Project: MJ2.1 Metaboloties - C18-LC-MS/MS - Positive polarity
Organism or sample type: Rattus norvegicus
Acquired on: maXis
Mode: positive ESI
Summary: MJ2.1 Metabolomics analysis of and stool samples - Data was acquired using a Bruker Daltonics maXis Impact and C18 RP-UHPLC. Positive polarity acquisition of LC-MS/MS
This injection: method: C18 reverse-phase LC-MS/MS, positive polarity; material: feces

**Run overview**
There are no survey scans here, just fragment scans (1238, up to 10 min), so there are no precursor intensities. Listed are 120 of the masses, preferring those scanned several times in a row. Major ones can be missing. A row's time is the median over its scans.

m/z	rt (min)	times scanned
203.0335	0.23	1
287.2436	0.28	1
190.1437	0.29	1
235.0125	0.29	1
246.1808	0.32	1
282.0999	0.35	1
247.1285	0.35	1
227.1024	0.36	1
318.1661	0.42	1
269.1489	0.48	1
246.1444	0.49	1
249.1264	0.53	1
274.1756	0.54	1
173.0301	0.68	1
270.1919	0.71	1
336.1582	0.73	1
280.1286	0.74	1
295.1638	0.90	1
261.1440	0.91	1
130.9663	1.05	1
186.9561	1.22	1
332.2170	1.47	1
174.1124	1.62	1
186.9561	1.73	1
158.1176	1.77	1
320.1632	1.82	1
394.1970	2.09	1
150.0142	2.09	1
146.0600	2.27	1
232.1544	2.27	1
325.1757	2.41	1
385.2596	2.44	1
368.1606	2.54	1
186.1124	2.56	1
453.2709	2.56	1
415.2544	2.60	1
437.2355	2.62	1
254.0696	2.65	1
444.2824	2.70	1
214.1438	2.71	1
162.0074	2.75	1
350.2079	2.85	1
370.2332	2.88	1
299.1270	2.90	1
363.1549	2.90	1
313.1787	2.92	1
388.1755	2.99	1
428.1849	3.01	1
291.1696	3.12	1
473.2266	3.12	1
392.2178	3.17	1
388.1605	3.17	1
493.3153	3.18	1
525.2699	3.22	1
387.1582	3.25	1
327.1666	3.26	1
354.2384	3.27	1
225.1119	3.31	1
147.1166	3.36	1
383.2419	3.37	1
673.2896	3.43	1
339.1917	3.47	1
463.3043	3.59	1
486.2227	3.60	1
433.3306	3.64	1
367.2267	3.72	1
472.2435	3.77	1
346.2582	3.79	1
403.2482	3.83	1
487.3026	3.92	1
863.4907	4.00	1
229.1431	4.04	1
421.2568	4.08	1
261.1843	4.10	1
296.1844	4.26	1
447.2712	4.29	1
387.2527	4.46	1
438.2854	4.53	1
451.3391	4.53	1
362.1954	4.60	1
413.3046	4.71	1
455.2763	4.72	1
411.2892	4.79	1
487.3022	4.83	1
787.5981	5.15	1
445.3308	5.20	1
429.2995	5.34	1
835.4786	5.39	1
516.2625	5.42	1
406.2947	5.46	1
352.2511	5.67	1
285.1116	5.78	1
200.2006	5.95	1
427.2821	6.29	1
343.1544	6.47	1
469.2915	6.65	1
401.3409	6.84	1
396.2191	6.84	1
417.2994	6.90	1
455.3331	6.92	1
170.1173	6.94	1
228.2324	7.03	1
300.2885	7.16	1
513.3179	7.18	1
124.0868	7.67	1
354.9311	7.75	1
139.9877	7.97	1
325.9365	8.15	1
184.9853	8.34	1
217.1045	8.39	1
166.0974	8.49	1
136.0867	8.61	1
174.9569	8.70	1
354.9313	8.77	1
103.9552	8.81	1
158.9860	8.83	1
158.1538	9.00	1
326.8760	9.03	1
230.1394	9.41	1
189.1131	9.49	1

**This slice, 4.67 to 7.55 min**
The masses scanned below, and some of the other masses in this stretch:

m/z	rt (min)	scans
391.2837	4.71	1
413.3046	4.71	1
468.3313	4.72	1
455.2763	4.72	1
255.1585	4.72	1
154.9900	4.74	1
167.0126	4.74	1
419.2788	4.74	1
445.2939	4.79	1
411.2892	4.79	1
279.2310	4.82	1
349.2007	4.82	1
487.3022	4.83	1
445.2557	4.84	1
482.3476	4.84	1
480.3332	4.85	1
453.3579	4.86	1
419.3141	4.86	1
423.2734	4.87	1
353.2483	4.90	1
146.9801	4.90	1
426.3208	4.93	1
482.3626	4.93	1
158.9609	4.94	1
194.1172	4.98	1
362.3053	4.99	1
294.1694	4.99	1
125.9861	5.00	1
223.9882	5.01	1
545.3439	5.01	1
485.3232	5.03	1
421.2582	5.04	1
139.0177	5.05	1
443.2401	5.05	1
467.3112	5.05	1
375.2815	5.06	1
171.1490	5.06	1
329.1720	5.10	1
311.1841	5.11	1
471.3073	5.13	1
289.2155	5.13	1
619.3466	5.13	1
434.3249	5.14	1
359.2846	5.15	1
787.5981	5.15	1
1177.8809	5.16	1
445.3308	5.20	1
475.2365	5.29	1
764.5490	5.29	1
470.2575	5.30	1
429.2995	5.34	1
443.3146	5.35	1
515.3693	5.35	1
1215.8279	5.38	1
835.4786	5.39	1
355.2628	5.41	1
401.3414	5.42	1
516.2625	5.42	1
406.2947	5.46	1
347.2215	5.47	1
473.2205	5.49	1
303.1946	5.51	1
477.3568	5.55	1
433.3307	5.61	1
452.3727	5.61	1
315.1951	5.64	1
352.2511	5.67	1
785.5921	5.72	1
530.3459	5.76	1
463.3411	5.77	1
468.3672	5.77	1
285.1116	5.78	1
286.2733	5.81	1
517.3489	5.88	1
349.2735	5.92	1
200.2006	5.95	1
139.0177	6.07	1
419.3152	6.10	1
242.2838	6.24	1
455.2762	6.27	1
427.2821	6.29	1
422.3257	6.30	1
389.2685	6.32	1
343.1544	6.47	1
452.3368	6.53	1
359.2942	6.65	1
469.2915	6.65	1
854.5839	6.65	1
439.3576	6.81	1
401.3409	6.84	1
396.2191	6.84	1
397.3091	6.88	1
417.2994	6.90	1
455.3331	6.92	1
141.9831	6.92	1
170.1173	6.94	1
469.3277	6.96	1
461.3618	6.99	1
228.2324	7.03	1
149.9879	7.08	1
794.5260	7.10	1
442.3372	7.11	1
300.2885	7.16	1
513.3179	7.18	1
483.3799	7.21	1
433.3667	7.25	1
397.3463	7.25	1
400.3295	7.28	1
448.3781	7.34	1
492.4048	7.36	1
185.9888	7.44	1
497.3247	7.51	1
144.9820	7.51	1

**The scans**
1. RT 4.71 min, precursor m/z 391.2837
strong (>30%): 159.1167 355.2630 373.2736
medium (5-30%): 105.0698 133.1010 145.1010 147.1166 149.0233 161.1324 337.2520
C24H39O4+; most likely C24H38O4 as [M+H]+. No structure assigned. (p = 0.81). Likely class: Steroids and steroid derivatives.
Structure candidates for C24H38O4 [M+H]+, most likely first: CC(CCC(=O)O)C1CCC2C3CC(=O)C4CC(O)CCC4(C)C3CCC12C: 0.09; 3beta,7beta-Dihydroxychol-5-en-24-oic Acid, CC(CCC(=O)O)C1CCC2C3C(O)C=C4CC(O)CCC4(C)C3CCC12C: 0.05; none of these: 0.86
Peaks: 105.0698 C8H9+; 133.1010 C10H13+; 145.1010 C11H13+; 147.1166 C11H15+; 149.0233 C8H5O3+; 159.1167 C12H15+; 161.1324 C12H17+; 337.2520 C24H33O+; 355.2630 C24H35O2+; 373.2736 C24H37O3+

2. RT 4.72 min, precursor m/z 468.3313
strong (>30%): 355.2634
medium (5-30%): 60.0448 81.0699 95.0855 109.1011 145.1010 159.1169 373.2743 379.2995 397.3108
C26H46NO6+; most likely C26H42O6 as [M+NH4]+. No structure assigned. (p = 0.83). Likely class: Steroids and steroid derivatives.
Peaks: 81.0699 C6H9+; 95.0855 C7H11+; 109.1011 C8H13+; 145.1010 C11H13+; 159.1169 C12H15+; 355.2634 C24H35O2+; 373.2743 C24H37O3+

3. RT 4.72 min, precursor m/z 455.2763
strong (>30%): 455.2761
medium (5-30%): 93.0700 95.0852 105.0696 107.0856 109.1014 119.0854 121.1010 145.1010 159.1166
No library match. Formula candidates: C21H44O8P+, score 0.43; C26H40NaO5+, score 0.09. Fragments with one fitting formula: 159.1166 C12H15+, 145.1010 C11H13+, 121.1010 C9H13+, 119.0854 C9H11+, 109.1014 C8H13+, 107.0856 C8H11+, 105.0696 C8H9+, 95.0852 C7H11+, 93.0700 C7H9+.

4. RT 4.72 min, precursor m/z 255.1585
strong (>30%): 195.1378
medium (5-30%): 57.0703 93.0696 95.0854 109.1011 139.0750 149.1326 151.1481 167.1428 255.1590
Composition C14H23O4+; not identified further. (p = 0.99).
Peaks: 57.0703 C4H9+; 93.0696 C7H9+; 95.0854 C7H11+; 109.1011 C8H13+; 139.0750 C8H11O2+; 149.1326 C11H17+; 151.1481 C11H19+; 167.1428 C11H19O+; 195.1378 C12H19O2+; 255.1590 C14H23O4+ precursor

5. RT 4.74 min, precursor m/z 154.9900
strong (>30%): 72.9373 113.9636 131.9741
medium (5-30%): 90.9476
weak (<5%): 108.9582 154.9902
Likely inorganic or metal-containing ion. (p = 0.80)

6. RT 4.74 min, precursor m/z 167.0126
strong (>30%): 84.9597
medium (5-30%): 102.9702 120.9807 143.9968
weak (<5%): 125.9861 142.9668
Likely inorganic or metal-containing ion. (p = 0.80)

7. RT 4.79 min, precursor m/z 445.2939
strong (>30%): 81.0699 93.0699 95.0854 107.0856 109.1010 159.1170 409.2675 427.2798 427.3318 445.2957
Composition C27H41O5+; not identified further. (p = 0.96).
Peaks: 81.0699 C6H9+; 93.0699 C7H9+; 95.0854 C7H11+; 107.0856 C8H11+; 109.1010 C8H13+; 159.1170 C12H15+; 445.2957 C27H41O5+ precursor

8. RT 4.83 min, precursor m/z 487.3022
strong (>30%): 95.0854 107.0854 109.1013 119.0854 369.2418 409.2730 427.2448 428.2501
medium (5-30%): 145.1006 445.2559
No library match. No formula scored well. Precursor loses C3H6 to 445.2559. Fragments with one fitting formula: 145.1006 C11H13+, 119.0854 C9H11+, 109.1013 C8H13+, 107.0854 C8H11+, 95.0854 C7H11+.

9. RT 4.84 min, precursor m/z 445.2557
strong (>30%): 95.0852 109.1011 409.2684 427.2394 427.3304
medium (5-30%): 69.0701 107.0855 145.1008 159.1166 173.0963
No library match. No formula scored well. Fragments with one fitting formula: 159.1166 C12H15+, 145.1008 C11H13+, 109.1011 C8H13+, 107.0855 C8H11+, 95.0852 C7H11+, 69.0701 C5H9+.

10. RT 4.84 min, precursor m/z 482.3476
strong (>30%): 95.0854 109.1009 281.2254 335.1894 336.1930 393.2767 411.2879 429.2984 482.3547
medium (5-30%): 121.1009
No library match. No formula scored well. Fragments with one fitting formula: 121.1009 C9H13+, 109.1009 C8H13+, 95.0854 C7H11+.

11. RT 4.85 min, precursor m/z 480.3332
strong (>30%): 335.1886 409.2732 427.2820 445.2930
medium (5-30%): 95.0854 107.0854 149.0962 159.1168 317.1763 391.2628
C27H46NO6+; most likely C27H42O6 as [M+NH4]+. No structure assigned. This scan alone may not settle the call. (p = 0.74).
Peaks: 95.0854 C7H11+; 107.0854 C8H11+; 149.0962 C10H13O+; 159.1168 C12H15+; 391.2628 C27H35O2+; 409.2732 C27H37O3+; 445.2930 C27H41O5+

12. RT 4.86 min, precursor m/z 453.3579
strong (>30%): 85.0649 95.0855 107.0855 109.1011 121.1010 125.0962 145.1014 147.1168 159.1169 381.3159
Tentatively 5beta-Bufol, CC(CCCC(C)(O)CO)C1CCC2C3C(O)CC4CC(O)CCC4(C)C3CC(O)C12C or a related isomer (C27H48O5, [M+H]+). (p = 0.56). Likely class: Steroids and steroid derivatives.
Peaks: 85.0649 C5H9O+; 95.0855 C7H11+; 107.0855 C8H11+; 109.1011 C8H13+; 121.1010 C9H13+; 125.0962 C8H13O+; 145.1014 C11H13+; 147.1168 C11H15+; 159.1169 C12H15+; 381.3159 C27H41O+

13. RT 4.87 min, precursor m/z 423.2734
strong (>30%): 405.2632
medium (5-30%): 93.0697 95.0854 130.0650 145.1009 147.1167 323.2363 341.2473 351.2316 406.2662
Composition C24H39O6+; not identified further. This scan alone may not settle the call. (p = 0.95).
Peaks: 93.0697 C7H9+; 95.0854 C7H11+; 145.1009 C11H13+; 147.1167 C11H15+; 323.2363 C23H31O+; 341.2473 C23H33O2+; 351.2316 C24H31O2+; 405.2632 C24H37O5+

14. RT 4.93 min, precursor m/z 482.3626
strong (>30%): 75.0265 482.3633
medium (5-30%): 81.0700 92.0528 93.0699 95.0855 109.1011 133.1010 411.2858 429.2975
Best ion formula, uncertain: C31H48NO3+. Another ion of the same compound would help confirm this.

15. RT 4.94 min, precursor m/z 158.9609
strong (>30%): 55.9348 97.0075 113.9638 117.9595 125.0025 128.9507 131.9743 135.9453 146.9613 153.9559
Likely inorganic or metal-containing ion. (p = 0.80)

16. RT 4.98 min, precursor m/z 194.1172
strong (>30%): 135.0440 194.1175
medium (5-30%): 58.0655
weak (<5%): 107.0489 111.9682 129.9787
Tentatively (4-carboxyphenyl)methyl-trimethylazanium, C[N+](C)(C)Cc1ccc(C(=O)O)cc1 (C11H16NO2, [M]+). (p = 0.58).
Structure candidates for C11H16NO2 [M]+, most likely first: (4-carboxyphenyl)methyl-trimethylazanium, C[N+](C)(C)Cc1ccc(C(=O)O)cc1: 0.58; (3-carboxyphenyl)methyl-trimethylazanium, C[N+](C)(C)Cc1cccc(C(=O)O)c1: 0.06; none of these: 0.36
Peaks: 58.0655 C3H8N+; 107.0489 C7H7O+; 135.0440 C8H7O2+; 194.1175 C11H16NO2+ precursor

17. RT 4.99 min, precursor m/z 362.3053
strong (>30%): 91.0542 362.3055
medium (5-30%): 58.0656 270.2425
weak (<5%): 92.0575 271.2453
Likely C[N+](C)(CCCCCCCCCCCCCC(=O)O)Cc1ccccc1 or a close isomer (C23H40NO2, [M]+). (p = 0.77). Likely class: Benzene and substituted derivatives.
Peaks: 58.0656 C3H8N+; 91.0542 C7H7+; 270.2425 C16H32NO2+; 362.3055 C23H40NO2+ precursor

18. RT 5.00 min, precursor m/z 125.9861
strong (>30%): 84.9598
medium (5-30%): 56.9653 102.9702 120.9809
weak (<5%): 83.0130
Likely calcium adduct ion: CaC3H4NO2+. (p = 0.65)

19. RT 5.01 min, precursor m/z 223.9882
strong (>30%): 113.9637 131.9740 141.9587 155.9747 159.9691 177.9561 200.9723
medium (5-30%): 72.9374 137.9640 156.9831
Likely inorganic or metal-containing ion. (p = 0.80)

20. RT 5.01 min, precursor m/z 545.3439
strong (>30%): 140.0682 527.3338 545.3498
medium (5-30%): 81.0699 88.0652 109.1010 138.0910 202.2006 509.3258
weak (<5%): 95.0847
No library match. No formula scored well. Precursor loses H2O to 527.3338. Fragments with one fitting formula: 109.1010 C8H13+, 81.0699 C6H9+.

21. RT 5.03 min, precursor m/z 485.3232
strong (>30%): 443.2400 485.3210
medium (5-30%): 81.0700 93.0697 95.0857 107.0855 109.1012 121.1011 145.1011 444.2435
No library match. No formula scored well. Fragments with one fitting formula: 145.1011 C11H13+, 121.1011 C9H13+, 109.1012 C8H13+, 107.0855 C8H11+, 95.0857 C7H11+, 93.0697 C7H9+, 81.0700 C6H9+.

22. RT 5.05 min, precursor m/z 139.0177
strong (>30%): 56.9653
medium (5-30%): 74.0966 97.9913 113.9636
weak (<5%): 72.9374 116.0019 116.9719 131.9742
Likely inorganic or metal-containing ion. (p = 0.80)

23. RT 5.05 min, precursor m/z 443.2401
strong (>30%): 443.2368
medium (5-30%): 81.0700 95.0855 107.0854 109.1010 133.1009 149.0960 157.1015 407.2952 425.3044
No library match. Formula candidates: C19H40O9P+, score 0.71. Top candidate: [M+H]+ of C19H39O9P. Assuming C19H40O9P+: fragment formulas: 157.1015 C12H13+, 149.0960 C10H13O+, 133.1009 C10H13+, 109.1010 C8H13+, 107.0854 C8H11+, 95.0855 C7H11+, 81.0700 C6H9+.

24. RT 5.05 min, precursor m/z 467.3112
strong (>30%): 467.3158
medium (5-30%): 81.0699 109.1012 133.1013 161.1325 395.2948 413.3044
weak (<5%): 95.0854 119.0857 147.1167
Best ion formula, uncertain: C28H44NaO4+. This scan alone may not settle the call. (p = 0.64).
Peaks: 81.0699 C6H9+; 95.0854 C7H11+; 109.1012 C8H13+; 119.0857 C9H11+; 133.1013 C10H13+; 147.1167 C11H15+; 161.1325 C12H17+; 395.2948 C27H39O2+; 413.3044 C27H41O3+; 467.3158 C28H44NaO4+ precursor

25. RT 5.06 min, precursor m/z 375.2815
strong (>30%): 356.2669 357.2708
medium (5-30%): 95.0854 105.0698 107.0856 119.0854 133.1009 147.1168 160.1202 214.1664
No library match. No formula scored well. Fragments with one fitting formula: 147.1168 C11H15+, 133.1009 C10H13+, 119.0854 C9H11+, 107.0856 C8H11+, 105.0698 C8H9+, 95.0854 C7H11+.

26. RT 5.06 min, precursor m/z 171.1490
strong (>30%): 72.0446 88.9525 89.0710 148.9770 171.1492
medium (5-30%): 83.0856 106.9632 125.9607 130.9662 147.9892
C9H19N2O+; most likely C9H18N2O as [M+H]+. No structure assigned.

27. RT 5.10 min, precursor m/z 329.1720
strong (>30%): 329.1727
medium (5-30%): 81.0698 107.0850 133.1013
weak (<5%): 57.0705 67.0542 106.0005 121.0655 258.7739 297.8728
Best ion formula, uncertain: C18H26NaO4+. (p = 0.71).
Peaks: 57.0705 C4H9+; 67.0542 C5H7+; 81.0698 C6H9+; 107.0850 C8H11+; 121.0655 C8H9O+; 133.1013 C10H13+; 329.1727 C18H26NaO4+ precursor

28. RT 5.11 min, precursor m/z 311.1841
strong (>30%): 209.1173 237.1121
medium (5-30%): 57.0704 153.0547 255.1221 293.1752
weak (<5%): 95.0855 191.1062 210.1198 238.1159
C17H27O5+; most likely C17H26O5 as [M+H]+. No structure assigned. (p = 0.83).
Peaks: 57.0704 C4H9+; 153.0547 C8H9O3+; 209.1173 C12H17O3+; 237.1121 C13H17O4+; 255.1221 C13H19O5+; 293.1752 C17H25O4+

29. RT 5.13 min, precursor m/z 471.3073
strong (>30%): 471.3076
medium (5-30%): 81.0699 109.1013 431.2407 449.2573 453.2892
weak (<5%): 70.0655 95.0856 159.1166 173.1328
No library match. No formula scored well. Fragments with one fitting formula: 173.1328 C13H17+, 159.1166 C12H15+, 109.1013 C8H13+, 95.0856 C7H11+, 81.0699 C6H9+, 70.0655 C4H8N+.

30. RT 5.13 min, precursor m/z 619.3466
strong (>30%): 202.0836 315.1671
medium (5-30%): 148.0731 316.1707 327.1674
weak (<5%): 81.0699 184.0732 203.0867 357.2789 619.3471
[M+Na]+ of C33H48N4O6, probably Stercobilinogen, CCC1C(=O)NC(Cc2[nH]c(Cc3[nH]c(CC4NC(=O)C(C)C4CC)c(C)c3CCC(=O)O)c(CCC(=O)O)c2C)C1C. (p = 0.77).
Structure candidates for C33H48N4O6 [M+Na]+, most likely first: Stercobilinogen, CCC1C(=O)NC(Cc2[nH]c(Cc3[nH]c(CC4NC(=O)C(C)C4CC)c(C)c3CCC(=O)O)c(CCC(=O)O)c2C)C1C: 0.77; none of these: 0.23
Peaks: 148.0731 C7H11NNaO+; 202.0836 C10H13NNaO2+; 357.2789 C24H37O2+; 619.3471 C33H48N4NaO6+ precursor

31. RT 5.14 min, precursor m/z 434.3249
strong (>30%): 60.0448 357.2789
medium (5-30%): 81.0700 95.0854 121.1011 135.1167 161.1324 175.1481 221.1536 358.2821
Best ion formula, uncertain: C26H44NO4+. (p = 0.53).
Structure candidates, most likely first: CC(=O)OC1CCC2(C)C(=CCC3C2CCC2(C)C(C(C)CCC(=O)O)CCC32)C1 as [M+NH4]+: 0.10; CC(=O)NC1CC2CC(O)CCC2(C)C2CCC3(C)C(C(C)CCC(=O)O)CCC3C12 as [M+H]+: 0.04; none of these: 0.86
Peaks: 60.0448 C2H6NO+; 81.0700 C6H9+; 95.0854 C7H11+; 121.1011 C9H13+; 135.1167 C10H15+; 161.1324 C12H17+; 175.1481 C13H19+; 221.1536 C14H21O2+; 357.2789 C24H37O2+

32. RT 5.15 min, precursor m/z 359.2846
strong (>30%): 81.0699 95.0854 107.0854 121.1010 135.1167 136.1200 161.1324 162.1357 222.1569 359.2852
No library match. No formula scored well. Fragments with one fitting formula: 135.1167 C10H15+, 121.1010 C9H13+, 107.0854 C8H11+, 95.0854 C7H11+, 81.0699 C6H9+.

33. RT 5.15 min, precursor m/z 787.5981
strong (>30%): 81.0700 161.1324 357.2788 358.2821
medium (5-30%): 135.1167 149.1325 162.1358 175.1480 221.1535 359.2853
Composition C48H81O8+; not identified further. What was isolated is the M+2 isotope of that ion. (p = 0.97)

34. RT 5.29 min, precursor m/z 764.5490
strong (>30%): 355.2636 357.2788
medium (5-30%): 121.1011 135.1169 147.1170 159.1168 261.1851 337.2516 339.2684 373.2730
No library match. No formula scored well. Fragments with one fitting formula: 159.1168 C12H15+, 147.1170 C11H15+, 135.1169 C10H15+, 121.1011 C9H13+.

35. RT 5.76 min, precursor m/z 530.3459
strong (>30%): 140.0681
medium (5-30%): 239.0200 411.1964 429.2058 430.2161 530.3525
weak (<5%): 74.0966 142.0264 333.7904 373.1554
Tentatively Val-CA, CC(C)C(NC(=O)CCC(C)C1CCC2C3C(O)CC4CC(O)CCC4(C)C3CC(O)C12C)C(=O)O or a related isomer (C29H49NO6, [M+Na]+). (p = 0.63). Likely class: Steroids and steroid derivatives.
Peaks: 140.0681 C5H11NNaO2+

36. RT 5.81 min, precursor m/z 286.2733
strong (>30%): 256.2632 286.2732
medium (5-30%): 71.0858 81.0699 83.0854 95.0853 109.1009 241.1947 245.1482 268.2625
C17H36NO2+; most likely C17H35NO2 as [M+H]+. No structure assigned. (p = 0.71).
Structure candidates for C17H35NO2 [M+H]+, most likely first: N-(hydroxymethyl)hexadecanamide, CCCCCCCCCCCCCCCC(=O)NCO: 0.38; none of these: 0.62
Peaks: 71.0858 C5H11+; 81.0699 C6H9+; 83.0854 C6H11+; 95.0853 C7H11+; 109.1009 C8H13+; 256.2632 C16H34NO+; 268.2625 C17H34NO+; 286.2732 C17H36NO2+ precursor

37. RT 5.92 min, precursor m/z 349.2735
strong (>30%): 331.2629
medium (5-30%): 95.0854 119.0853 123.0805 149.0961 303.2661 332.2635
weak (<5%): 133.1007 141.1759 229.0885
C22H37O3+; most likely C22H36O3 as [M+H]+. No structure assigned. (p = 0.70).
Structure candidates for C22H36O3 [M+H]+, most likely first: 12,15-Epoxy-13,14-dimethyleicosa-10,12,14-trienoic acid, CCCCCc1oc(C=CCCCCCCCCC(=O)O)c(C)c1C: 0.16; 10-(4-octylfuran-3-yl)dec-8-enoic acid, CCCCCCCCc1cocc1CC=CCCCCCCC(=O)O: 0.05; CC=CCCCC=CC1CCC(=O)C1CCCCCC(C)(C)C(=O)O: 0.05; 20-(oxiren-2-yl)icosa-17,19-dienoic acid, O=C(O)CCCCCCCCCCCCCCCC=CC=CC1=CO1: 0.04; CCCCCC=CCC=CC=C(O)C1CC1CCCCCCC(=O)O: 0.04; none of these: 0.66
Peaks: 95.0854 C7H11+; 119.0853 C9H11+; 123.0805 C8H11O+; 133.1007 C10H13+; 149.0961 C10H13O+; 331.2629 C22H35O2+

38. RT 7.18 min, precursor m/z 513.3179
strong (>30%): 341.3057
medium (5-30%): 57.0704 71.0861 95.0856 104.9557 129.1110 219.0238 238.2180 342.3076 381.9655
Likely the lipid LPG 18:0 (C24H49O9P, [M+H]+). (p = 0.75).
Peaks: 57.0704 C4H9+; 71.0861 C5H11+; 95.0856 C7H11+; 341.3057 C21H41O3+

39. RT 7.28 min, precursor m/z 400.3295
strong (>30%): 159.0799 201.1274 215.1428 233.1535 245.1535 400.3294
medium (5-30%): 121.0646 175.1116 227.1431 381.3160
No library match. No formula scored well. Fragments with one fitting formula: 121.0646 C8H9O+.

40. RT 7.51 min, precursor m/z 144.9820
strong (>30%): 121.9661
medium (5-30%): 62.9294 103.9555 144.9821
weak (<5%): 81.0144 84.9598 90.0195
Likely inorganic or metal-containing ion. (p = 0.80)

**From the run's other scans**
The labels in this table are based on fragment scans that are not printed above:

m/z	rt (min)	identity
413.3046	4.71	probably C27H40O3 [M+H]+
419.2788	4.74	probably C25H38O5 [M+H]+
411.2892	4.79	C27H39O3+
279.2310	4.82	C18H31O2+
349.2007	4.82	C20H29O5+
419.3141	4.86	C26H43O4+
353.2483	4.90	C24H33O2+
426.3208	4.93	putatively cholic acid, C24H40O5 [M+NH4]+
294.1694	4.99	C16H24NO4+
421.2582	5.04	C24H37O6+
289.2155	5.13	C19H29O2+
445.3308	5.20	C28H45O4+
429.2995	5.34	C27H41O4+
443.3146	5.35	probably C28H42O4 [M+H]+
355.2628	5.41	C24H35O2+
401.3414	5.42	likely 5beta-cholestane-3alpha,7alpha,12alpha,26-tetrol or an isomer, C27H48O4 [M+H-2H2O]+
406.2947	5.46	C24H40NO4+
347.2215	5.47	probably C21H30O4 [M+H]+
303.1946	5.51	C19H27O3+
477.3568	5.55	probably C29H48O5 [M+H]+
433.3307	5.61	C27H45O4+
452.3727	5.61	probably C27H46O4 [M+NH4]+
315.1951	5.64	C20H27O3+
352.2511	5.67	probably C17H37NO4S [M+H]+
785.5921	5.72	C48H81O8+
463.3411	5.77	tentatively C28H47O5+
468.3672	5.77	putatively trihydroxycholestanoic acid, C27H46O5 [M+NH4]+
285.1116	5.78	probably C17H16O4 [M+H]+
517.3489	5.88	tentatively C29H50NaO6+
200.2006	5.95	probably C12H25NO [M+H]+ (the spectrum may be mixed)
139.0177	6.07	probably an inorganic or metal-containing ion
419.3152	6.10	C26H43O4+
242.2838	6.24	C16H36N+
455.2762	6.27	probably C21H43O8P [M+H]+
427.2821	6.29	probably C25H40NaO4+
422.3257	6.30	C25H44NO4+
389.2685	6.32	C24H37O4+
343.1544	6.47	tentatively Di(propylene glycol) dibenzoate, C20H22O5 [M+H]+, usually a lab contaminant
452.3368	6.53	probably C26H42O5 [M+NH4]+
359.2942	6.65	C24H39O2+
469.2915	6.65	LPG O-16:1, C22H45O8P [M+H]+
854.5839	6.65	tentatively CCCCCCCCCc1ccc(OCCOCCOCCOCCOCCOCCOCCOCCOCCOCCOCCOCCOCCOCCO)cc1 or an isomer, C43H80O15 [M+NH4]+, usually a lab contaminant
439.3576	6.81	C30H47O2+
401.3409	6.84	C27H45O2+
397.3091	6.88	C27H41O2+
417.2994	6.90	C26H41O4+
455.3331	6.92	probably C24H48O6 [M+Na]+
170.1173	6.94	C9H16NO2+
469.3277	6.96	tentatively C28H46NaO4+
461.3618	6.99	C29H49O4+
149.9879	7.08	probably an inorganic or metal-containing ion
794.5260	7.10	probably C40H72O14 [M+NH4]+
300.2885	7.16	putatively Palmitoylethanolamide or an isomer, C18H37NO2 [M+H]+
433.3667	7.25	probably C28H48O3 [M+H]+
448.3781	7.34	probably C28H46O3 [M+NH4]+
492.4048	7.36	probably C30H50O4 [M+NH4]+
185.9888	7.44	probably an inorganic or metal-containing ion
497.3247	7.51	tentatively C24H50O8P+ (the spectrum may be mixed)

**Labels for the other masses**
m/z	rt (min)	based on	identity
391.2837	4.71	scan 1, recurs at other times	probably C24H38O4 [M+H]+ (perhaps background, or a peak's tail)
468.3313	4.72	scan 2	probably C26H42O6 [M+NH4]+
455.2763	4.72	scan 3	unlabelled
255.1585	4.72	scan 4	C14H23O4+
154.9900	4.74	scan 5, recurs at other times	probably an inorganic or metal-containing ion (perhaps background, or a peak's tail)
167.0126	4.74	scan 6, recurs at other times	probably an inorganic or metal-containing ion (perhaps background, or a peak's tail)
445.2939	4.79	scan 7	C27H41O5+
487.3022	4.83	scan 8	unlabelled
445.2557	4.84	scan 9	unlabelled
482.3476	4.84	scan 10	unlabelled
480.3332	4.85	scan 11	probably C27H42O6 [M+NH4]+
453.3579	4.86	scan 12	tentatively 5beta-Bufol or an isomer, C27H48O5 [M+H]+
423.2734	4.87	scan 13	probably C24H39O6+
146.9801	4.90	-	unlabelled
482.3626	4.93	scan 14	tentatively C31H48NO3+
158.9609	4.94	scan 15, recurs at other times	probably an inorganic or metal-containing ion (perhaps background, or a peak's tail)
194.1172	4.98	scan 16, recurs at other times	tentatively (4-carboxyphenyl)methyl-trimethylazanium, C11H16NO2 [M]+, usually a lab contaminant (perhaps background, or a peak's tail)
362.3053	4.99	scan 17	likely C[N+](C)(CCCCCCCCCCCCCC(=O)O)Cc1ccccc1 or an isomer, C23H40NO2 [M]+
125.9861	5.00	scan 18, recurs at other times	probably a calcium adduct ion (perhaps background, or a peak's tail)
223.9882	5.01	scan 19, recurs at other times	probably an inorganic or metal-containing ion (perhaps background, or a peak's tail)
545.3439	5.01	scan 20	unlabelled
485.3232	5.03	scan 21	unlabelled
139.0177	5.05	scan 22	probably an inorganic or metal-containing ion
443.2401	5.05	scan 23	unlabelled
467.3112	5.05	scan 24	tentatively C28H44NaO4+
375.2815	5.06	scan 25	unlabelled
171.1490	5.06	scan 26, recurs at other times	probably C9H18N2O [M+H]+ (perhaps background, or a peak's tail)
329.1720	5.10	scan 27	tentatively C18H26NaO4+
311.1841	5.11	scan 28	probably C17H26O5 [M+H]+
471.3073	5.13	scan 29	unlabelled
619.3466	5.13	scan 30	likely Stercobilinogen, C33H48N4O6 [M+Na]+
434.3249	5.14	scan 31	tentatively C26H44NO4+
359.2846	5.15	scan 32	unlabelled
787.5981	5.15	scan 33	perhaps an isotope peak of C48H81O8+
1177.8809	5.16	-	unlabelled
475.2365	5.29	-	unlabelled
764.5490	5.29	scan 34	unlabelled
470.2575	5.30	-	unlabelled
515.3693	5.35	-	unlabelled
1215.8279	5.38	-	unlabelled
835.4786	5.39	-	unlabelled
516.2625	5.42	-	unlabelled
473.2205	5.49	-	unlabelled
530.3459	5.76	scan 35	tentatively Val-CA or an isomer, C29H49NO6 [M+Na]+
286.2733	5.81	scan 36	probably C17H35NO2 [M+H]+
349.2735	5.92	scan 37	probably C22H36O3 [M+H]+
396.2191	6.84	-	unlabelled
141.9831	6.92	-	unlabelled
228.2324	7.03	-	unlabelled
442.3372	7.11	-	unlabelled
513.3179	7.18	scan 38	likely LPG 18:0, C24H49O9P [M+H]+
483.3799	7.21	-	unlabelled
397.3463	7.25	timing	probably [M+H-2H2O]+ of the molecule that gives 433.3667 (C28H48O3)
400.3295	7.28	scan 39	unlabelled
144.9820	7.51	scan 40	probably an inorganic or metal-containing ion

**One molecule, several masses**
- At 7.25 min, 2 masses probably come from one molecule, C28H48O3: 433.3667 [M+H]+ and 397.3463 [M+H-2H2O]+.